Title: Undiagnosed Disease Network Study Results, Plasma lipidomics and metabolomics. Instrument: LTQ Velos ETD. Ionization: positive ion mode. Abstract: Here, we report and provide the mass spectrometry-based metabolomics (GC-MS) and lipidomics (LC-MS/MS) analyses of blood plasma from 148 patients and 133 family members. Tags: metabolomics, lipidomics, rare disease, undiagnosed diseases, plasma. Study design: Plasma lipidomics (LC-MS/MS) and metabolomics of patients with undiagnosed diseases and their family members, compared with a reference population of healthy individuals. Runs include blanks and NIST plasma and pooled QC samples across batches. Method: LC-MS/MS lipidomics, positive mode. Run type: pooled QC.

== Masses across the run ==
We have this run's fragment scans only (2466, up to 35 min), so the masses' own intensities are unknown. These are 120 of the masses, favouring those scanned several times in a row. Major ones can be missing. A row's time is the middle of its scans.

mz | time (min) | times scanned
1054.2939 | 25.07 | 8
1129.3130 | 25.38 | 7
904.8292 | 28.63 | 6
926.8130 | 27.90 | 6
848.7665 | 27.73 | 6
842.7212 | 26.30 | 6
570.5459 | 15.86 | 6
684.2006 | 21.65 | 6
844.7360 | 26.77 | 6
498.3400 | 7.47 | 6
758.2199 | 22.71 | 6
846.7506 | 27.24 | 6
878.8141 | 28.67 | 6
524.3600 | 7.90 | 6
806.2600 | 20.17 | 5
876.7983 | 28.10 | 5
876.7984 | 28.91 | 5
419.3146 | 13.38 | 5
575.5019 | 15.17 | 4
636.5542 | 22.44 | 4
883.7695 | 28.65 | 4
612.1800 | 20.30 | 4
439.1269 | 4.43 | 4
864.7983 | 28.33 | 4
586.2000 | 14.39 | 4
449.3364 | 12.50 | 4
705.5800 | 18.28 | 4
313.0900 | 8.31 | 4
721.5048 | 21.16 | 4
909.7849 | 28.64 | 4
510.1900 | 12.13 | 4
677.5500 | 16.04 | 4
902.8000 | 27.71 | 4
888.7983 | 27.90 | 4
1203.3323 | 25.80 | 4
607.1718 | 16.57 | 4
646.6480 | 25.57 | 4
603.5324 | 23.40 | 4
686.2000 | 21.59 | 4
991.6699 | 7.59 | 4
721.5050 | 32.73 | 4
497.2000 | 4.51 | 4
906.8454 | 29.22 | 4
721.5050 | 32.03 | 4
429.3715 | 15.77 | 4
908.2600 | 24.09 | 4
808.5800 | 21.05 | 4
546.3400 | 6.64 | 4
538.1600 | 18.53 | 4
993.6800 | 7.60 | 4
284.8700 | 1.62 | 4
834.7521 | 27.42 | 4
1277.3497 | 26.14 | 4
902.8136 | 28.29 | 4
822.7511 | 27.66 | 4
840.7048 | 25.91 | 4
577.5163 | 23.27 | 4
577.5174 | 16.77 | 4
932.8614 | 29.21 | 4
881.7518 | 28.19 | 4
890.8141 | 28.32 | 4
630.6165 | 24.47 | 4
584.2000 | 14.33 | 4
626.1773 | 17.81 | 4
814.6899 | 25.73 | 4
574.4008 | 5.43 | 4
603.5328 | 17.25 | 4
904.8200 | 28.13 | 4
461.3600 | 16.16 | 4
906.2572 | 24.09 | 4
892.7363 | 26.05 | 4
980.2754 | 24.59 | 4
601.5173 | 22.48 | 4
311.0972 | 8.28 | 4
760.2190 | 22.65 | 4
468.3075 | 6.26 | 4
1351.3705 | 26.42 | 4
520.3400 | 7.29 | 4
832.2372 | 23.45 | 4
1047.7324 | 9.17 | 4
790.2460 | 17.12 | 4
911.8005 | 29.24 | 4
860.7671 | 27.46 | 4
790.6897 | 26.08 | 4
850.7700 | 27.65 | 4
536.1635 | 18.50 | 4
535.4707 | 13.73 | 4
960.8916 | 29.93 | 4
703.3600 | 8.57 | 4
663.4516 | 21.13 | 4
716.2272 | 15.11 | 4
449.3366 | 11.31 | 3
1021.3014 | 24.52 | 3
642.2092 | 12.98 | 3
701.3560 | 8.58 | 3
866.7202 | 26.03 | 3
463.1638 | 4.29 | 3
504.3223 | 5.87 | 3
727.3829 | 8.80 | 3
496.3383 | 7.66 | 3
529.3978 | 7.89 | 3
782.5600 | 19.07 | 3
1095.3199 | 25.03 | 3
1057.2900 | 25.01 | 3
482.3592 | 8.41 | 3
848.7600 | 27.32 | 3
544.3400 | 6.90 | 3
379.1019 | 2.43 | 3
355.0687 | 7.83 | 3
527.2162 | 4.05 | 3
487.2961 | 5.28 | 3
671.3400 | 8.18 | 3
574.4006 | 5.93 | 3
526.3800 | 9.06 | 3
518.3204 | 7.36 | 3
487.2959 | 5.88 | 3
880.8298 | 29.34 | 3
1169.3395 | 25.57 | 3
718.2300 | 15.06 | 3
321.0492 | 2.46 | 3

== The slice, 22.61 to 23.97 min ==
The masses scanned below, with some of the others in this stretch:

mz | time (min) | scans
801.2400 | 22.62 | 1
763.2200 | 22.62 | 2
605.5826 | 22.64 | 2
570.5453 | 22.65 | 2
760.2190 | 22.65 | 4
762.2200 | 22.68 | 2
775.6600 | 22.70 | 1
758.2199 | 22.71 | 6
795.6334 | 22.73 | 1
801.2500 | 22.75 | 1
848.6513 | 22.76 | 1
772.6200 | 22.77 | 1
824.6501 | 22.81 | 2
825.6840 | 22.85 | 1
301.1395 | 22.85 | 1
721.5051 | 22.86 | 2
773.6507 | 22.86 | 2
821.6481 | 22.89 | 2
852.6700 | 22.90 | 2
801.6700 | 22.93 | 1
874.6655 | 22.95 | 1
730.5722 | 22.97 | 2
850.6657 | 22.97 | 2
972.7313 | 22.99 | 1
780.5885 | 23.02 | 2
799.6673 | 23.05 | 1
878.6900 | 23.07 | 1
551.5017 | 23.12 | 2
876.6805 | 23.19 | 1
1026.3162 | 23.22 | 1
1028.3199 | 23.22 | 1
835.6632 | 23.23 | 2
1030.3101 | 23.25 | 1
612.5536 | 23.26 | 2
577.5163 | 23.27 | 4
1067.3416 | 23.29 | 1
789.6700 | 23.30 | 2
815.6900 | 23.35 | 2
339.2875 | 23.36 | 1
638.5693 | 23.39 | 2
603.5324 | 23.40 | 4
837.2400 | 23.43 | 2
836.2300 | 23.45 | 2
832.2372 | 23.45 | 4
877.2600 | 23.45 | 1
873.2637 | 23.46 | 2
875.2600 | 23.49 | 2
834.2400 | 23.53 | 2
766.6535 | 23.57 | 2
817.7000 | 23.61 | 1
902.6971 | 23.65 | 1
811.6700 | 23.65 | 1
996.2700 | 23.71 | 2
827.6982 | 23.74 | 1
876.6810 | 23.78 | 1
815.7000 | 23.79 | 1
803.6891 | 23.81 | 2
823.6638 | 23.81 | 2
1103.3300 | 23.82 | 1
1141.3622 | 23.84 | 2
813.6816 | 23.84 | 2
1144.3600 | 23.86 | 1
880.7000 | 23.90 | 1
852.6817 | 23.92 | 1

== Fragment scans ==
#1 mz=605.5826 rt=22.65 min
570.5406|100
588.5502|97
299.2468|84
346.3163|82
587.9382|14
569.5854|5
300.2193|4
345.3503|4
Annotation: Reads as inorganic or metal-containing ion. This scan alone may not settle the call. (p = 0.78)

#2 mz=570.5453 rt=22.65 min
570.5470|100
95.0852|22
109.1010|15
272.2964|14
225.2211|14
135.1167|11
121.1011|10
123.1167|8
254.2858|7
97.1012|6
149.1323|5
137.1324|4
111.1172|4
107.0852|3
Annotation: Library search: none. No formula scored well. Fragments with one fitting formula: 149.1323 C11H17+, 137.1324 C10H17+, 135.1167 C10H15+, 123.1167 C9H15+, 121.1011 C9H13+, 111.1172 C8H15+, 109.1010 C8H13+, 107.0852 C8H11+, 97.1012 C7H13+, 95.0852 C7H11+.

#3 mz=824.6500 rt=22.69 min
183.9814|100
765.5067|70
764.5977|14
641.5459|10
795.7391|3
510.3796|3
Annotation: Ion formula probably C48H91NO7P+. This scan alone may not settle the call. Much of the strong signal is not assigned to this ion.

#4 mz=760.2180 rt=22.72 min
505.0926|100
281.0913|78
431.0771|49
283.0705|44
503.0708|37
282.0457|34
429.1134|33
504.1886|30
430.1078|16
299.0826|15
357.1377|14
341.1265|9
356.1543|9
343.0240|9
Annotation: Reads as siloxane background ion. This scan alone may not settle the call. (p = 0.93)

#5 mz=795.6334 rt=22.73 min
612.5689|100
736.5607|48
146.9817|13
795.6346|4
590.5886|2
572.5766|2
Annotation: Ion C44H89N2NaO6P+, likely [M+Na]+ of C44H89N2O6P; structure open. (p = 0.76). Class: Sphingolipids.
Peaks:
795.6346 precursor
736.5607 C41H80NNaO6P+ (C3H9N lost)
146.9817 C2H5NaO4P+

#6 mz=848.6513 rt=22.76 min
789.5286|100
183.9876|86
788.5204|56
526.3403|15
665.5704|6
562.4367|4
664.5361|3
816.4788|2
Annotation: Ion formula probably C50H91NO7P+. This scan alone may not settle the call. Much of the strong signal is not assigned to this ion.

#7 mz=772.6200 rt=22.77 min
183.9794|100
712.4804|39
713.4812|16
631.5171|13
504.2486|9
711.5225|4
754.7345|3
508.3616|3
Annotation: Likely the lipid PC O-36:2 (C44H86NO7P, [M+H]+). This scan alone may not settle the call. (p = 0.75)

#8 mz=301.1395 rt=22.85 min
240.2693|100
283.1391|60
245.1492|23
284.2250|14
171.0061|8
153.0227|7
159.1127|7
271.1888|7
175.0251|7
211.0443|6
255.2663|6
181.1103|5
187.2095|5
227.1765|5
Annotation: Composition C16H22NaO4+; not identified further. This ion alone may not settle the call.

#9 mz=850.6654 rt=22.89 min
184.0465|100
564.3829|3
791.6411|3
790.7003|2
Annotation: Ion formula probably C50H93NO7P+. This scan alone may not settle the call.

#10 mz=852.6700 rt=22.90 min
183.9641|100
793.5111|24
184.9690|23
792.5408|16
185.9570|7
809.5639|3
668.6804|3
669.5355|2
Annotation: Tentatively the lipid PC O-42:5 (C50H92NO7P, [M+H]+). What was isolated is the M+2 isotope of that ion. (p = 0.65)

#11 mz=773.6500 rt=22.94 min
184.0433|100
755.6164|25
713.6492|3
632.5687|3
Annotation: Tentatively the lipid SM 39:1;O2 (C44H89N2O6P, [M+H]+). This scan alone may not settle the call. (p = 0.69)

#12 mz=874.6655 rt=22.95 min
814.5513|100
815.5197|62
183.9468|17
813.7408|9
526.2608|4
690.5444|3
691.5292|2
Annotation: Ion formula probably C52H93NO7P+. This scan alone may not settle the call. Much of the strong signal is not assigned to this ion.

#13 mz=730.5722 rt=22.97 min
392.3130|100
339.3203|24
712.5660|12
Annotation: Composition C41H81NO7P+; not identified further. This scan alone may not settle the call.

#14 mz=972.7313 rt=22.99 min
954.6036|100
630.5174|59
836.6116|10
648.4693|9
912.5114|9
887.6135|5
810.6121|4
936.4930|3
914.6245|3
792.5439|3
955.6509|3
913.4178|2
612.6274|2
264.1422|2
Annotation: Ion formula probably C54H102NO13+. This scan alone may not settle the call.

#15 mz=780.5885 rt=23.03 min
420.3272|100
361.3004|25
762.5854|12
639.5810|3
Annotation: Ion formula probably C45H83NO7P+. (p = 0.85). Class: Glycerophospholipids.
Peaks:
420.3272 C29H42NO+

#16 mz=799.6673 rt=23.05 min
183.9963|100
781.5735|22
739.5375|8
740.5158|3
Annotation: Composition C46H92N2O6P+; not identified further. This scan alone may not settle the call.

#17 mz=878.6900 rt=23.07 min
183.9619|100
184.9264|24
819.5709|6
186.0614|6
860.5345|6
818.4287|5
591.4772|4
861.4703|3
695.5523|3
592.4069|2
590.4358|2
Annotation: Ion formula probably C52H95NO7P+. What was isolated is the M+2 isotope of that ion.

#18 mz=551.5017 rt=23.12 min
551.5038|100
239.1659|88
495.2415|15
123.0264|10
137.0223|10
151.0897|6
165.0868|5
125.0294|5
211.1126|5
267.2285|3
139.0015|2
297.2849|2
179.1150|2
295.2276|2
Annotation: Composition C35H67O4+; not identified further. This scan alone may not settle the call.

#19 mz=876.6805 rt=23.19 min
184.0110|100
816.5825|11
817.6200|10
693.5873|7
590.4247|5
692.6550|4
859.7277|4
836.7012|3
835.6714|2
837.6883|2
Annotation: Ion formula probably C52H95NO7P+. This scan alone may not settle the call. Much of the strong signal is not assigned to this ion.

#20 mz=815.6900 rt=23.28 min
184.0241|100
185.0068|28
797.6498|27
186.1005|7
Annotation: Ion formula probably C47H94N2O6P+. What was isolated is the M+2 isotope of that ion.

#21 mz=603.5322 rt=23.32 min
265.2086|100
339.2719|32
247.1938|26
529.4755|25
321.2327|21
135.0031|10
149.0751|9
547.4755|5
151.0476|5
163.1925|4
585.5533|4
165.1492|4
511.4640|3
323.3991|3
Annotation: Composition C39H71O4+; not identified further. This scan alone may not settle the call. Much of the strong signal is not assigned to this ion.

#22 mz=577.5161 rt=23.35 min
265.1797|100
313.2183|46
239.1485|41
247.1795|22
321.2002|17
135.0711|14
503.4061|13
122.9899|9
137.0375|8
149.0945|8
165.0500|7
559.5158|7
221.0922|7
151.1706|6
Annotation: Composition C37H69O4+; not identified further. This scan alone may not settle the call.

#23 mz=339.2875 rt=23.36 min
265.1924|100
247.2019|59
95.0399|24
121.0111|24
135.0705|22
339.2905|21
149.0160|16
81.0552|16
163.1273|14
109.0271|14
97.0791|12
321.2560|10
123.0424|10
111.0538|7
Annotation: Composition C21H39O3+; not identified further. This scan alone may not settle the call. Much of the strong signal is not assigned to this ion.

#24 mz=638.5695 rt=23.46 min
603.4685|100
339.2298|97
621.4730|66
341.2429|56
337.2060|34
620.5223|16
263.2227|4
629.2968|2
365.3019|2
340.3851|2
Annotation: Ion formula probably C39H76NO5+. This scan alone may not settle the call. Much of the strong signal is not assigned to this ion.

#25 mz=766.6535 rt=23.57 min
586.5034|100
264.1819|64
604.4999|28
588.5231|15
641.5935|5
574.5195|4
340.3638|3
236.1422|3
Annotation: Composition C46H88NO7+; not identified further. This scan alone may not settle the call.

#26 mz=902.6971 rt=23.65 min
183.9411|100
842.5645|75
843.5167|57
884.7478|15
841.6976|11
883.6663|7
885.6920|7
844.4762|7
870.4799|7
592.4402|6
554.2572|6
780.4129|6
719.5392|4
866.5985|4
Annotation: Ion formula probably C54H97NO7P+. This scan alone may not settle the call. Much of the strong signal is not assigned to this ion.

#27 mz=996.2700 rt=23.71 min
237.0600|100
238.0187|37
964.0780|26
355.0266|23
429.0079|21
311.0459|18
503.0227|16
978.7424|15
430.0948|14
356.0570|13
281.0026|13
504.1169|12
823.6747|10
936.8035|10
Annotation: Reads as siloxane background ion. This scan alone may not settle the call. (p = 0.93)

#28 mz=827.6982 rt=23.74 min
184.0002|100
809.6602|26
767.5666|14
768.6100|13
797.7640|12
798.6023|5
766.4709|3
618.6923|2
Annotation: Tentatively the lipid SM 43:2;O2 (C48H95N2O6P, [M+H]+). This scan alone may not settle the call. (p = 0.68).
Peaks:
184.0002 C3H7NO6P+

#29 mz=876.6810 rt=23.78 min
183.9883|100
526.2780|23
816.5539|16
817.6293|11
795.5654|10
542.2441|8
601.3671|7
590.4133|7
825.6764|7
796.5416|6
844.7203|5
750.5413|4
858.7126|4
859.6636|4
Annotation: Ion formula probably C52H95NO7P+. This scan alone may not settle the call.

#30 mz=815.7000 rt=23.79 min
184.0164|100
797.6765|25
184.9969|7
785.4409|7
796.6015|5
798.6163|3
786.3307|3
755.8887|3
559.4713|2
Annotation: Ion formula probably C47H96N2O6P+. This scan alone may not settle the call. (p = 0.89).
Peaks:
184.0164 C7H7NO3P+

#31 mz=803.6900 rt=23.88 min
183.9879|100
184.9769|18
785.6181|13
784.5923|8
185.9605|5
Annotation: Ion formula probably C46H94N2O6P+. What was isolated is the M+2 isotope of that ion.

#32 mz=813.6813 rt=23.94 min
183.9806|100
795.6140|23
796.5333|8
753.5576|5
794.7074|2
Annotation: Ion formula probably C47H94N2O6P+. This scan alone may not settle the call.

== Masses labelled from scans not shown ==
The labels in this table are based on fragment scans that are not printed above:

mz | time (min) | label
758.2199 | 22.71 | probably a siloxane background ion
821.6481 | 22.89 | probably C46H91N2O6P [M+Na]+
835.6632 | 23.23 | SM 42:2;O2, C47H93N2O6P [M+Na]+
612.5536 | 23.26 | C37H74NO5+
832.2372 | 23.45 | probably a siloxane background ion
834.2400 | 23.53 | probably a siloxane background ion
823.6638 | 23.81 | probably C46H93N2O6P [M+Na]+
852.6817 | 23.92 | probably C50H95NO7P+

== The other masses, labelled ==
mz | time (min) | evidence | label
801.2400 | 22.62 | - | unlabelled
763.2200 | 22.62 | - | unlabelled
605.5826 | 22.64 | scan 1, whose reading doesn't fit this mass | unlabelled
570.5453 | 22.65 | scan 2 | unlabelled
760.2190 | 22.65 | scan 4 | probably a siloxane background ion
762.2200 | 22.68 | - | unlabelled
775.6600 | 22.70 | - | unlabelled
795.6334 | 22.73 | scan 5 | probably C44H89N2O6P [M+Na]+
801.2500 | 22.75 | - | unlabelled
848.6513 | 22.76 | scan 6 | tentatively C50H91NO7P+ (the spectrum may be mixed)
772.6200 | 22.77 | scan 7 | likely PC O-36:2, C44H86NO7P [M+H]+
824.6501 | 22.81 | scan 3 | tentatively C48H91NO7P+ (the spectrum may be mixed)
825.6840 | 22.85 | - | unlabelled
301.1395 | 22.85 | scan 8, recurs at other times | probably C16H22NaO4+ (perhaps background, or a peak's tail)
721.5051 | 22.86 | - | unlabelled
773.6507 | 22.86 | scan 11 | tentatively SM 39:1;O2, C44H89N2O6P [M+H]+
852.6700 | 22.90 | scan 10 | perhaps an isotope peak of C50H93NO7P+
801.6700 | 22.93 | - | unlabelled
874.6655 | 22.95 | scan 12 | tentatively C52H93NO7P+ (the spectrum may be mixed)
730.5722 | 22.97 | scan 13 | probably C41H81NO7P+
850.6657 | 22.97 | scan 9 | tentatively C50H93NO7P+
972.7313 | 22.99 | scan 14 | tentatively C54H102NO13+
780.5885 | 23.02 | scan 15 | tentatively C45H83NO7P+
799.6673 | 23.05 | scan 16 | probably C46H92N2O6P+
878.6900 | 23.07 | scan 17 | perhaps an isotope peak of C52H95NO7P+
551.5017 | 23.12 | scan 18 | probably C35H67O4+
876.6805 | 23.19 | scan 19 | tentatively C52H95NO7P+ (the spectrum may be mixed)
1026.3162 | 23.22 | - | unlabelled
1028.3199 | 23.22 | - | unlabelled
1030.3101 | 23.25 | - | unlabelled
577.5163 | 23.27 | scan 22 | probably C37H69O4+
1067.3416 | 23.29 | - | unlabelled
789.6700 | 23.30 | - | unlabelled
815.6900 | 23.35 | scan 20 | perhaps an isotope peak of C47H94N2O6P+
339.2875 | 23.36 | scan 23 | probably C21H39O3+ (the spectrum may be mixed)
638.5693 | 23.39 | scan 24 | tentatively C39H76NO5+ (the spectrum may be mixed)
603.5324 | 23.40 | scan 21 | probably C39H71O4+ (the spectrum may be mixed)
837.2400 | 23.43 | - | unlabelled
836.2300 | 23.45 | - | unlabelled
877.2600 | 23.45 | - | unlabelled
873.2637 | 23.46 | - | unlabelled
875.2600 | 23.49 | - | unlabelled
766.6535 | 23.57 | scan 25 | probably C46H88NO7+
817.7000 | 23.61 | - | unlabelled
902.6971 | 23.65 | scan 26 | tentatively C54H97NO7P+ (the spectrum may be mixed)
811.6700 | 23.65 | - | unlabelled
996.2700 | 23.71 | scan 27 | probably a siloxane background ion
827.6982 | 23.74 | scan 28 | tentatively SM 43:2;O2, C48H95N2O6P [M+H]+
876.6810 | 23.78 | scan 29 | tentatively C52H95NO7P+
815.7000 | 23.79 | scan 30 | tentatively C47H96N2O6P+
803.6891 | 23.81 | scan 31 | perhaps an isotope peak of C46H94N2O6P+
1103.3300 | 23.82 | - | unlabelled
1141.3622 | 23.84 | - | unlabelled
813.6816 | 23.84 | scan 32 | tentatively C47H94N2O6P+
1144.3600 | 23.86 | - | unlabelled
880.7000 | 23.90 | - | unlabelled